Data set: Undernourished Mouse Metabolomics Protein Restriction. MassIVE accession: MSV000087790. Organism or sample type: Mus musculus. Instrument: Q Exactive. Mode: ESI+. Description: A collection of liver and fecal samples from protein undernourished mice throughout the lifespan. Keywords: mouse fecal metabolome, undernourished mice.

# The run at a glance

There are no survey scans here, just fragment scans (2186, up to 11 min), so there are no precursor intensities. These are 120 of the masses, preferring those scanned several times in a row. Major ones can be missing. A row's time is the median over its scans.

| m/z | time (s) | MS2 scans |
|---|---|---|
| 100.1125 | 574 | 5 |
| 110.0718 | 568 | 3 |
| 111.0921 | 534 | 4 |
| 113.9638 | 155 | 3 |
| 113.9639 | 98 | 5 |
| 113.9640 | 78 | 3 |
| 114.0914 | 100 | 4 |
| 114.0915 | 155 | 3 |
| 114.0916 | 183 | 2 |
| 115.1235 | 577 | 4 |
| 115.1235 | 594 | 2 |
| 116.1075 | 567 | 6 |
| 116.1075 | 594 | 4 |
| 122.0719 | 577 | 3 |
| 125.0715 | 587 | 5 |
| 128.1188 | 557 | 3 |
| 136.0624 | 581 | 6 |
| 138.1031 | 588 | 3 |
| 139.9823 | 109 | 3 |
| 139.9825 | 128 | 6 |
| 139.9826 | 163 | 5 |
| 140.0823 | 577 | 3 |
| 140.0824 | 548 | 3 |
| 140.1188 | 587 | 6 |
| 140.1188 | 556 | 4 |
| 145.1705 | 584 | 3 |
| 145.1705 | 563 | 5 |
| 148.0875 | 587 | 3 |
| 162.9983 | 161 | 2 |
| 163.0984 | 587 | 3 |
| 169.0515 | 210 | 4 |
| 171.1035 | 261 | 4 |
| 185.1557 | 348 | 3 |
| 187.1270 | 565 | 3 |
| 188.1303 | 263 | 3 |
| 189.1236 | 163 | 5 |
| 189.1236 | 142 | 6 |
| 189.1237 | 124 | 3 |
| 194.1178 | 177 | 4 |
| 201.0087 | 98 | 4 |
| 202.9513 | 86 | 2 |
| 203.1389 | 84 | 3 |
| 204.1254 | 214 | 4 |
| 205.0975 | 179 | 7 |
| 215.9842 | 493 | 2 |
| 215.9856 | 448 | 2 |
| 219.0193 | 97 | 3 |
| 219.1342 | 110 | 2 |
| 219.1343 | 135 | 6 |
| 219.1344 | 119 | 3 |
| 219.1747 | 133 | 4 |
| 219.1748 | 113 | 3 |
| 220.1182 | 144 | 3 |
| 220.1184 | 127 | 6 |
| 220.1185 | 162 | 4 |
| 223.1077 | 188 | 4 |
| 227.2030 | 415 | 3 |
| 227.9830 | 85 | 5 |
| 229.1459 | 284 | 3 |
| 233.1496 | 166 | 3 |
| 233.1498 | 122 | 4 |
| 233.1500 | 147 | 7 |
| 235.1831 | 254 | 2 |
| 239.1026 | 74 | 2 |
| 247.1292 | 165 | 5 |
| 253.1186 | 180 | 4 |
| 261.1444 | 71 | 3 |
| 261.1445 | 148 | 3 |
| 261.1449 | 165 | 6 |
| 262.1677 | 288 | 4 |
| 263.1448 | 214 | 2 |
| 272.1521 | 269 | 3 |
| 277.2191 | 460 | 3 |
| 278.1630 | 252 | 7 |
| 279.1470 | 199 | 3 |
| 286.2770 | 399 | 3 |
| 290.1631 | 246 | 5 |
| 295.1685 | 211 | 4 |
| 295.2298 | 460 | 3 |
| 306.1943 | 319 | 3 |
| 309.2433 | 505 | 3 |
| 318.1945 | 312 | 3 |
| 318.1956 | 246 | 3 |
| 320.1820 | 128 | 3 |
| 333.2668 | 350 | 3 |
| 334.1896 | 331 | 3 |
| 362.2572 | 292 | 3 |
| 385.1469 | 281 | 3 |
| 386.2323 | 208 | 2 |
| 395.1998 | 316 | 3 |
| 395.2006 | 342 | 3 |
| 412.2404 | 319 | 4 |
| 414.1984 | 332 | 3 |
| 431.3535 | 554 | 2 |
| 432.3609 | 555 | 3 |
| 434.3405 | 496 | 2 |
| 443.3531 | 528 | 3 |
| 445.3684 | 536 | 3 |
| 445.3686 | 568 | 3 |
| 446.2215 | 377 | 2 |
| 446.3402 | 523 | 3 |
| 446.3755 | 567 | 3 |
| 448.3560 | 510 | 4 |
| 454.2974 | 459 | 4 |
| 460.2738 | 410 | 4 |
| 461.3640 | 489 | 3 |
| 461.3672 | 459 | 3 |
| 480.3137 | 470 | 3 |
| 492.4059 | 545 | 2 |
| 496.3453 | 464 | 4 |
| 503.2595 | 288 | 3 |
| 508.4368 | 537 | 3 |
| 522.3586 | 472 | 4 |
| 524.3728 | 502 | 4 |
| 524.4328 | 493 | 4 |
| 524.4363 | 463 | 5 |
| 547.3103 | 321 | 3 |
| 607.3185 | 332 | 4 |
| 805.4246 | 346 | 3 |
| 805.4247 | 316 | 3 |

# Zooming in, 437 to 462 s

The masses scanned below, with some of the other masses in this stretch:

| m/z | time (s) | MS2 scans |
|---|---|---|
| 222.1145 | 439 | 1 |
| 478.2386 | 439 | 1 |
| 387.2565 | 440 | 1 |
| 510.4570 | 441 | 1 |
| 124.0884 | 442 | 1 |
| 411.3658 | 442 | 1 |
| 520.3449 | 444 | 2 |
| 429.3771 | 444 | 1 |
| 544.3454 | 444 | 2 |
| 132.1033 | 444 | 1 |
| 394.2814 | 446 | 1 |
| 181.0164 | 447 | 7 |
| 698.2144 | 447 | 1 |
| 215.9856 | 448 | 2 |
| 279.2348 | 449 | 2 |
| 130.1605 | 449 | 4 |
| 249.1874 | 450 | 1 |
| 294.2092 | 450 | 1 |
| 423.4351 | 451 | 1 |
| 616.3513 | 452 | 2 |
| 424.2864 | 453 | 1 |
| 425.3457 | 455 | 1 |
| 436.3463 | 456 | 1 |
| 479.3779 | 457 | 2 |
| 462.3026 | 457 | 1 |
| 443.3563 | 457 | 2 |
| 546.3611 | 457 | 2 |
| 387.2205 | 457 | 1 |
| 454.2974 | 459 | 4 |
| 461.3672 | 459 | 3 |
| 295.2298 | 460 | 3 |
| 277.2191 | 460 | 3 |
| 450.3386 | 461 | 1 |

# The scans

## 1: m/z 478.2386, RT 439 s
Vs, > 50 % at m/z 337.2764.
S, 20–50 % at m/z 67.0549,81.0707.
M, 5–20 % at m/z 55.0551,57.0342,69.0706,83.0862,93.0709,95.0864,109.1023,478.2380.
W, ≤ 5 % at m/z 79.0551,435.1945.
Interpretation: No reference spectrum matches. No confident formula. Fragments with one fitting formula: 109.1023 C8H13+, 95.0864 C7H11+, 93.0709 C7H9+, 83.0862 C6H11+, 81.0707 C6H9+, 69.0706 C5H9+, 67.0549 C5H7+, 57.0342 C3H5O+, 55.0551 C4H7+.

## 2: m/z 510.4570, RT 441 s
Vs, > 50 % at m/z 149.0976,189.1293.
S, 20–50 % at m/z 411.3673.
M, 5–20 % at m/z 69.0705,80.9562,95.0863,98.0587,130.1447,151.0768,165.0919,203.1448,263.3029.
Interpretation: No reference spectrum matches. Tentative formulas, best first: C31H60NO4+, score 0.28. Fragments with one fitting formula: 95.0863 C7H11+, 69.0705 C5H9+.

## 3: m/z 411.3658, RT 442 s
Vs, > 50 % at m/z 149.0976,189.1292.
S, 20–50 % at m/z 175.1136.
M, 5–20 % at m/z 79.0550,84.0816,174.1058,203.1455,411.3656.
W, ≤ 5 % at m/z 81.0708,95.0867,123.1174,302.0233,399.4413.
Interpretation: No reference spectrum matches. No confident formula. Fragments with one fitting formula: 84.0816 C5H10N+, 79.0550 C6H7+.

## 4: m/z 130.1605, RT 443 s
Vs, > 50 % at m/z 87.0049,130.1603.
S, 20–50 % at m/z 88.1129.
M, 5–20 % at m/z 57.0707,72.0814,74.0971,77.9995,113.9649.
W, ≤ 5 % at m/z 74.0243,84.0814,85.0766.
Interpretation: The ion is C8H20N+. Possibly formed in the source.

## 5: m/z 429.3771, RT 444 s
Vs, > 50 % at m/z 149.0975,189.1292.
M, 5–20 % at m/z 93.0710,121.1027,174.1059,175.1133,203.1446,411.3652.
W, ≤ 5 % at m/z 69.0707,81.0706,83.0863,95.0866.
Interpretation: The ion is C29H49O2+. A better scan would help confirm this.
Assigned peaks: 411.3652 = C29H47O+ (H2O lost) | 203.1446 = C14H19O+ | 189.1292 = C13H17O+ | 175.1133 = C12H15O+ | 149.0975 = C10H13O+ | 121.1027 = C9H13+ | 95.0866 = C7H11+ | 93.0710 = C7H9+ | 83.0863 = C6H11+ | 81.0706 = C6H9+ | 69.0707 = C5H9+
Ranked candidates for C29H48O2 [M+H]+: CC(C)=CCCC(C)CCCC(C)CCCC1(C)CCc2c(C)c(O)c(C)c(C)c2O1 (8%) | Cc1cc(C)c2c(c1C)OC(C)(CCCC(C)CCCC(C)CCCC1(C)CO1)CC2 (in silico) (5%) | Cc1cc(C)c2c(c1C)OC(C)(CCCC(C)CCCC(C)CCCC(C)C=O)CC2 (in silico) (3%) | other (84%)

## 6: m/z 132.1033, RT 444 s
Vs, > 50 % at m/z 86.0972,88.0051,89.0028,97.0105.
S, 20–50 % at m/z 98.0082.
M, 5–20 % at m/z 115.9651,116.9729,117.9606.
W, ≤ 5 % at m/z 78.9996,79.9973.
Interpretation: The ion is C6H14NO2+. A better scan would help confirm this. Much of the strong signal is not assigned to this ion.

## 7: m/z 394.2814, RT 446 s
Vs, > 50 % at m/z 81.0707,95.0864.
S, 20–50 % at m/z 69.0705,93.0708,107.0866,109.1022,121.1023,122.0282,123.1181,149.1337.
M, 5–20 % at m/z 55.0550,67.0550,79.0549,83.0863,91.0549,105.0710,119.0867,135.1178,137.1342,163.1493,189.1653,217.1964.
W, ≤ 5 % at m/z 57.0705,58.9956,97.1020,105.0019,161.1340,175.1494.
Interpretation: Tentatively S-geranylgeranyl-cysteine, CC(C)=CCCC(C)=CCCC(C)=CCCC(C)=CCSCC(N)C(=O)O (C23H39NO2S, [M+H]+).
Assigned peaks: 189.1653 = C14H21+ | 175.1494 = C13H19+ | 163.1493 = C12H19+ | 161.1340 = C12H17+ | 149.1337 = C11H17+ | 137.1342 = C10H17+ | 135.1178 = C10H15+ | 123.1181 = C9H15+ | 122.0282 = C3H8NO2S+ | 121.1023 = C9H13+ | 119.0867 = C9H11+ | 109.1022 = C8H13+ | 107.0866 = C8H11+ | 105.0710 = C8H9+ | 105.0019 = C3H5O2S+ | 97.1020 = C7H13+ | 95.0864 = C7H11+ | 93.0708 = C7H9+ | 91.0549 = C7H7+ | 83.0863 = C6H11+ | 81.0707 = C6H9+ | 79.0549 = C6H7+ | 69.0705 = C5H9+ | 67.0550 = C5H7+ | 58.9956 = C2H3S+ | 57.0705 = C4H9+ | 55.0550 = C4H7+
Ranked candidates for C23H39NO2S [M+H]+: S-geranylgeranyl-cysteine, CC(C)=CCCC(C)=CCCC(C)=CCCC(C)=CCSCC(N)C(=O)O (58%) | CC(C)=CCCC(C)=CCC(C=C(C)CCC=C(C)C)SCC(N)C(=O)O (6%) | CC(C)=CCCC(C)=CCCC(C)=CCCC(C)=CCNC(CS)C(=O)O (5%) | CC(C)=CCCC(C)=CCCC(C)=CCCC(C)=CCOC(=O)C(N)CS (3%) | other (28%)

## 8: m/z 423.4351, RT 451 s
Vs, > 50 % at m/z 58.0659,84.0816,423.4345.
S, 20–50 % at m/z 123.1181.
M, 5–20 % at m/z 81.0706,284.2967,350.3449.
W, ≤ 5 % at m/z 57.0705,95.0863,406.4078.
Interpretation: Tentatively N-(2,2,6,6-tetramethylpiperidin-4-yl)octadecanamide, CCCCCCCCCCCCCCCCCC(=O)NC1CC(C)(C)NC(C)(C)C1 or a related isomer (C27H54N2O, [M+H]+). A better scan would help confirm this.
Assigned peaks: 423.4345 = C27H55N2O+ precursor | 406.4078 = C27H52NO+ (NH3 lost) | 350.3449 = C23H44NO+ (C4H11N lost) | 284.2967 = C18H38NO+ | 123.1181 = C9H15+ | 95.0863 = C7H11+ | 84.0816 = C5H10N+ | 81.0706 = C6H9+ | 58.0659 = C3H8N+ | 57.0705 = C4H9+

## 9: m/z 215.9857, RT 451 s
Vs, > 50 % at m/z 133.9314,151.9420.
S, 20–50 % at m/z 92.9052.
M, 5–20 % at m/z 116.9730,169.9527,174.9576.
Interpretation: Reads as inorganic or metal-containing ion.

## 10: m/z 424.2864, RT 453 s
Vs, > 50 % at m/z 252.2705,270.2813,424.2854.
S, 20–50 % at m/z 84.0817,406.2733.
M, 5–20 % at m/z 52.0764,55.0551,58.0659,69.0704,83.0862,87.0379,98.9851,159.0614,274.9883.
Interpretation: Likely formula C20H42NO6P ([M+H]+, ion C20H43NO6P+).
Assigned peaks: 424.2854 = C20H43NO6P+ precursor | 406.2733 = C20H41NO5P+ (H2O lost) | 270.2813 = C17H36NO+ | 252.2705 = C17H34N+ | 98.9851 = H4O4P+ | 84.0817 = C5H10N+ | 83.0862 = C6H11+ | 69.0704 = C5H9+ | 58.0659 = C3H8N+ | 55.0551 = C4H7+

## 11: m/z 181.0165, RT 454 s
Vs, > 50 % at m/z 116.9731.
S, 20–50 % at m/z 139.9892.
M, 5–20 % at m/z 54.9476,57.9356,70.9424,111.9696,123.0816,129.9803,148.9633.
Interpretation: Reads as inorganic or metal-containing ion.

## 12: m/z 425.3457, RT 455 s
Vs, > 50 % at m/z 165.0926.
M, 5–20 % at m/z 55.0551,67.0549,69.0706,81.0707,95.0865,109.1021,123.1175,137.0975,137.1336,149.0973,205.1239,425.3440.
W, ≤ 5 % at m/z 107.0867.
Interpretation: Likely formula C29H44O2 ([M+H]+, ion C29H45O2+). A better scan would help confirm this.
Assigned peaks: 425.3440 = C29H45O2+ precursor | 205.1239 = C13H17O2+ | 165.0926 = C10H13O2+ | 149.0973 = C10H13O+ | 137.1336 = C10H17+ | 137.0975 = C9H13O+ | 123.1175 = C9H15+ | 109.1021 = C8H13+ | 107.0867 = C8H11+ | 95.0865 = C7H11+ | 81.0707 = C6H9+ | 69.0706 = C5H9+ | 67.0549 = C5H7+ | 55.0551 = C4H7+
Ranked candidates: alpha-Tocotrienol, CC(C)=CCCC(C)=CCCC(C)=CCCC1(C)CCc2c(C)c(O)c(C)c(C)c2O1 as [M+H]+ (40%) | C=C(CCC=C(C)CCC=C(C)CCC=C(C)C)CCc1c(C)c(O)c(C)c(C)c1O as [M+H]+ (6%) | CC(C)=CCCC(C)=CCCC(C)=CCCC(C)(O)CCc1c(C)c(O)c(C)c(C)c1O as [M+H-H2O]+ (4%) | C=CC(=C(C)CCC=C(C)CCCC(C)C)C1(C)CCc2c(C)c(O)c(C)c(C)c2O1 as [M+H]+ (4%) | CC(C)=CCCC(C)=CCCC(C)=CCCC(C)(O)CCc1c(C)c(C)c(O)c(O)c1C as [M+H-H2O]+ (3%) | other (43%)

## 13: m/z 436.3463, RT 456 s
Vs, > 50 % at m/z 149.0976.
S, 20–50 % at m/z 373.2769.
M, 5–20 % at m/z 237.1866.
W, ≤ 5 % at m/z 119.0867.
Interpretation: Tentative composition C26H46NO4+. A better scan would help confirm this.
Assigned peaks: 373.2769 = C24H37O3+ | 237.1866 = C15H25O2+ | 149.0976 = C10H13O+ | 119.0867 = C9H11+

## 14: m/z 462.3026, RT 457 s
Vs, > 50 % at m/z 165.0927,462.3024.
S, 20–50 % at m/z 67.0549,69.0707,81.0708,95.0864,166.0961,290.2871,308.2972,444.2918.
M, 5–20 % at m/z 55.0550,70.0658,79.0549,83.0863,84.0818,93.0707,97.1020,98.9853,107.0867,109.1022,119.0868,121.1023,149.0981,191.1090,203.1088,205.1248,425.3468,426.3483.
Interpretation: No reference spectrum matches. Tentative formulas, best first: C30H40NO3+, score 0.66; C23H45NO6P+, score 0.31. Assuming C30H40NO3+: fragments: 444.2918 C30H38NO2+, 205.1248 C13H17O2+, 203.1088 C13H15O2+, 191.1090 C12H15O2+, 165.0927 C10H13O2+, 149.0981 C10H13O+, 121.1023 C9H13+, 119.0868 C9H11+, 109.1022 C8H13+, 107.0867 C8H11+, 97.1020 C7H13+, 95.0864 C7H11+, 93.0707 C7H9+, 84.0818 C5H10N+, 83.0863 C6H11+, 81.0708 C6H9+, 79.0549 C6H7+, 70.0658 C4H8N+, 69.0707 C5H9+, 67.0549 C5H7+, 55.0550 C4H7+. Mass differences fit H2O to 444.2918.

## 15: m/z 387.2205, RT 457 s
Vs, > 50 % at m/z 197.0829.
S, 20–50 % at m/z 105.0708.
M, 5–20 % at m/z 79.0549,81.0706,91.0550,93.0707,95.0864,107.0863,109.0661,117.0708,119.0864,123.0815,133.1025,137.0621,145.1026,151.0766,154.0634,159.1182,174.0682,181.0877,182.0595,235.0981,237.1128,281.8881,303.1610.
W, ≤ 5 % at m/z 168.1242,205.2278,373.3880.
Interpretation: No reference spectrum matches. Tentative formulas, best first: C20H35O5S+, score 0.27; C23H31O5+, score 0.14. Fragments with one fitting formula: 107.0863 C8H11+, 95.0864 C7H11+, 93.0707 C7H9+, 91.0550 C7H7+, 81.0706 C6H9+, 79.0549 C6H7+.

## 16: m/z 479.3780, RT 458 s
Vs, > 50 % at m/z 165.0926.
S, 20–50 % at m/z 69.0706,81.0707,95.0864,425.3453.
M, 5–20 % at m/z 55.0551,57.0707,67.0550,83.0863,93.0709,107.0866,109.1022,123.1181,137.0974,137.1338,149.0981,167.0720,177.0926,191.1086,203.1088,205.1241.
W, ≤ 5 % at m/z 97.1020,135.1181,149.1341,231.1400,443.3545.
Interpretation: Tentatively Cc1c(C)c2c(c(C)c1O)CCC(C)(CCCC(C)CCCC(C)(O)CCC(O)C(C)(C)O)O2 or a related isomer (C29H50O5, [M+H]+). Class: Prenol lipids.
Assigned peaks: 443.3545 = C29H47O3+ (2 H2O lost) | 425.3453 = C29H45O2+ (3 H2O lost) | 231.1400 = C15H19O2+ | 205.1241 = C13H17O2+ | 203.1088 = C13H15O2+ | 191.1086 = C12H15O2+ | 177.0926 = C11H13O2+ | 167.0720 = C9H11O3+ | 165.0926 = C10H13O2+ | 149.1341 = C11H17+ | 149.0981 = C10H13O+ | 137.1338 = C10H17+ | 137.0974 = C9H13O+ | 135.1181 = C10H15+ | 123.1181 = C9H15+ | 109.1022 = C8H13+ | 107.0866 = C8H11+ | 97.1020 = C7H13+ | 95.0864 = C7H11+ | 93.0709 = C7H9+ | 83.0863 = C6H11+ | 81.0707 = C6H9+ | 69.0706 = C5H9+ | 67.0550 = C5H7+ | 57.0707 = C4H9+ | 55.0551 = C4H7+
Ranked candidates for C29H50O5 [M+H]+: Cc1c(C)c2c(c(C)c1O)CCC(C)(CCCC(C)CCCC(C)(O)CCC(O)C(C)(C)O)O2 (12%) | CCC(O)C(O)CCC(C)(O)CCCC(C)CCCC1(C)CCc2c(C)c(O)c(C)c(C)c2O1 (6%) | Cc1c(C)c2c(c(C)c1O)CCC(C)(CCCC(CO)CCCC(CO)CCCC(C)CO)O2 (4%) | other (78%)

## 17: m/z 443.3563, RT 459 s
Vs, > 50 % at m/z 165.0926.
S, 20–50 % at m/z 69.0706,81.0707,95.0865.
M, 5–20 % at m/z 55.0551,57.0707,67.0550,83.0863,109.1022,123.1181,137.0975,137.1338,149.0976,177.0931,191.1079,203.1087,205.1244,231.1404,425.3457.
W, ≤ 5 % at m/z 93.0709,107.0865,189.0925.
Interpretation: Appears at about the same time as scan 16, and the two masses fit one molecule, C29H50O5, as [M+H]+ there and [M+H-2H2O]+ here. That would make the ion C29H47O3+.
Assigned peaks: 425.3457 = C29H45O2+ (H2O lost) | 231.1404 = C15H19O2+ | 205.1244 = C13H17O2+ | 203.1087 = C13H15O2+ | 191.1079 = C12H15O2+ | 189.0925 = C12H13O2+ | 177.0931 = C11H13O2+ | 165.0926 = C10H13O2+ | 149.0976 = C10H13O+ | 137.1338 = C10H17+ | 137.0975 = C9H13O+ | 123.1181 = C9H15+ | 109.1022 = C8H13+ | 107.0865 = C8H11+ | 95.0865 = C7H11+ | 93.0709 = C7H9+ | 83.0863 = C6H11+ | 81.0707 = C6H9+ | 69.0706 = C5H9+ | 67.0550 = C5H7+ | 57.0707 = C4H9+ | 55.0551 = C4H7+
Ranked candidates: CC(=CCCC(C)(O)C=Cc1c(C)c(O)c(C)c(C)c1O)CCC=C(C)CCCC(C)C as [M+H]+ (7%) | 13'-carboxy-alpha-tocopherol, Cc1c(C)c2c(c(C)c1O)CCC(C)(CCCC(C)CCCC(C)CCCC(C)C(=O)O)O2 as [M+H-H2O]+ (4%) | other (89%)

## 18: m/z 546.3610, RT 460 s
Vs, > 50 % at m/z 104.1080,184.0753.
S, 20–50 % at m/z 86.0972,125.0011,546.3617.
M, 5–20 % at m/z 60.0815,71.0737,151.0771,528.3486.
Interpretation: The ion is C26H54NNaO7P+. A better scan would help confirm this.
Assigned peaks: 528.3486 = C26H52NNaO6P+ (H2O lost) | 151.0771 = C9H11O2+ | 104.1080 = C5H14NO+ | 86.0972 = C5H12N+ | 60.0815 = C3H10N+

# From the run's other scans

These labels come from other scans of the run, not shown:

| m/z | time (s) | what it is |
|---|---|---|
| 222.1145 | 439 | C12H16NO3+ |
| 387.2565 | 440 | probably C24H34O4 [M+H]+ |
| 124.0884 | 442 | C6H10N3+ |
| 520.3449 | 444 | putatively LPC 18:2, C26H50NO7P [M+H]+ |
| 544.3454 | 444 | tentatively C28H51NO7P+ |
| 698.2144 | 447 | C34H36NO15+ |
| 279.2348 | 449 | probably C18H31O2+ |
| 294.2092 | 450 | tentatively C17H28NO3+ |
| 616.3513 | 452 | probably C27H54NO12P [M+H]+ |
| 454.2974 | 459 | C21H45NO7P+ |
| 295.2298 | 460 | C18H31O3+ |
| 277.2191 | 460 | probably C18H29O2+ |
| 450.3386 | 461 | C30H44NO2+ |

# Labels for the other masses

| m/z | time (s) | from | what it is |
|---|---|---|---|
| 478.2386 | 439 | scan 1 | unassigned |
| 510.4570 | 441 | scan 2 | unassigned |
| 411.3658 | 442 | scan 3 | unassigned |
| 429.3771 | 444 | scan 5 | probably C29H49O2+ |
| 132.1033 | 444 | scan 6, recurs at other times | probably C6H14NO2+ (the spectrum may be mixed) (perhaps background, or a peak's tail) |
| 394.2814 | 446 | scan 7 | tentatively S-geranylgeranyl-cysteine, C23H39NO2S [M+H]+ |
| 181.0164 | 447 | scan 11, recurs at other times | probably an inorganic or metal-containing ion (perhaps background, or a peak's tail) |
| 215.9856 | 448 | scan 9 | probably an inorganic or metal-containing ion |
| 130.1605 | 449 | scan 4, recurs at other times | probably C8H20N+ (perhaps background, or a peak's tail) |
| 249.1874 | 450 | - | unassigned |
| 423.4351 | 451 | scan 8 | tentatively N-(2,2,6,6-tetramethylpiperidin-4-yl)octadecanamide or an isomer, C27H54N2O [M+H]+, usually a lab contaminant |
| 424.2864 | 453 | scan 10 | probably C20H42NO6P [M+H]+ |
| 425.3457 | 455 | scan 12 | probably C29H44O2 [M+H]+ |
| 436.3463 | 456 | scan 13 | tentatively C26H46NO4+ |
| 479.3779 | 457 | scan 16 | tentatively Cc1c(C)c2c(c(C)c1O)CCC(C)(CCCC(C)CCCC(C)(O)CCC(O)C(C)(C)O)O2 or an isomer, C29H50O5 [M+H]+ |
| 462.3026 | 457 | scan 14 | unassigned |
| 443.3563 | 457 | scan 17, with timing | probably [M+H-2H2O]+ of the molecule that gives 479.3779 (C29H50O5) |
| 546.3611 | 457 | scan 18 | probably C26H54NNaO7P+ |
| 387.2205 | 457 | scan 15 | unassigned |
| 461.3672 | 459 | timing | probably [M+H-H2O]+ of the molecule that gives 479.3779 (C29H50O5) |

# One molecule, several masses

- At 457 s, 3 masses probably come from one molecule, tentatively Cc1c(C)c2c(c(C)c1O)CCC(C)(CCCC(C)CCCC(C)(O)CCC(O)C(C)(C)O)O2 or an isomer (C29H50O5): 479.3779 [M+H]+, 461.3672 [M+H-H2O]+ and 443.3563 [M+H-2H2O]+.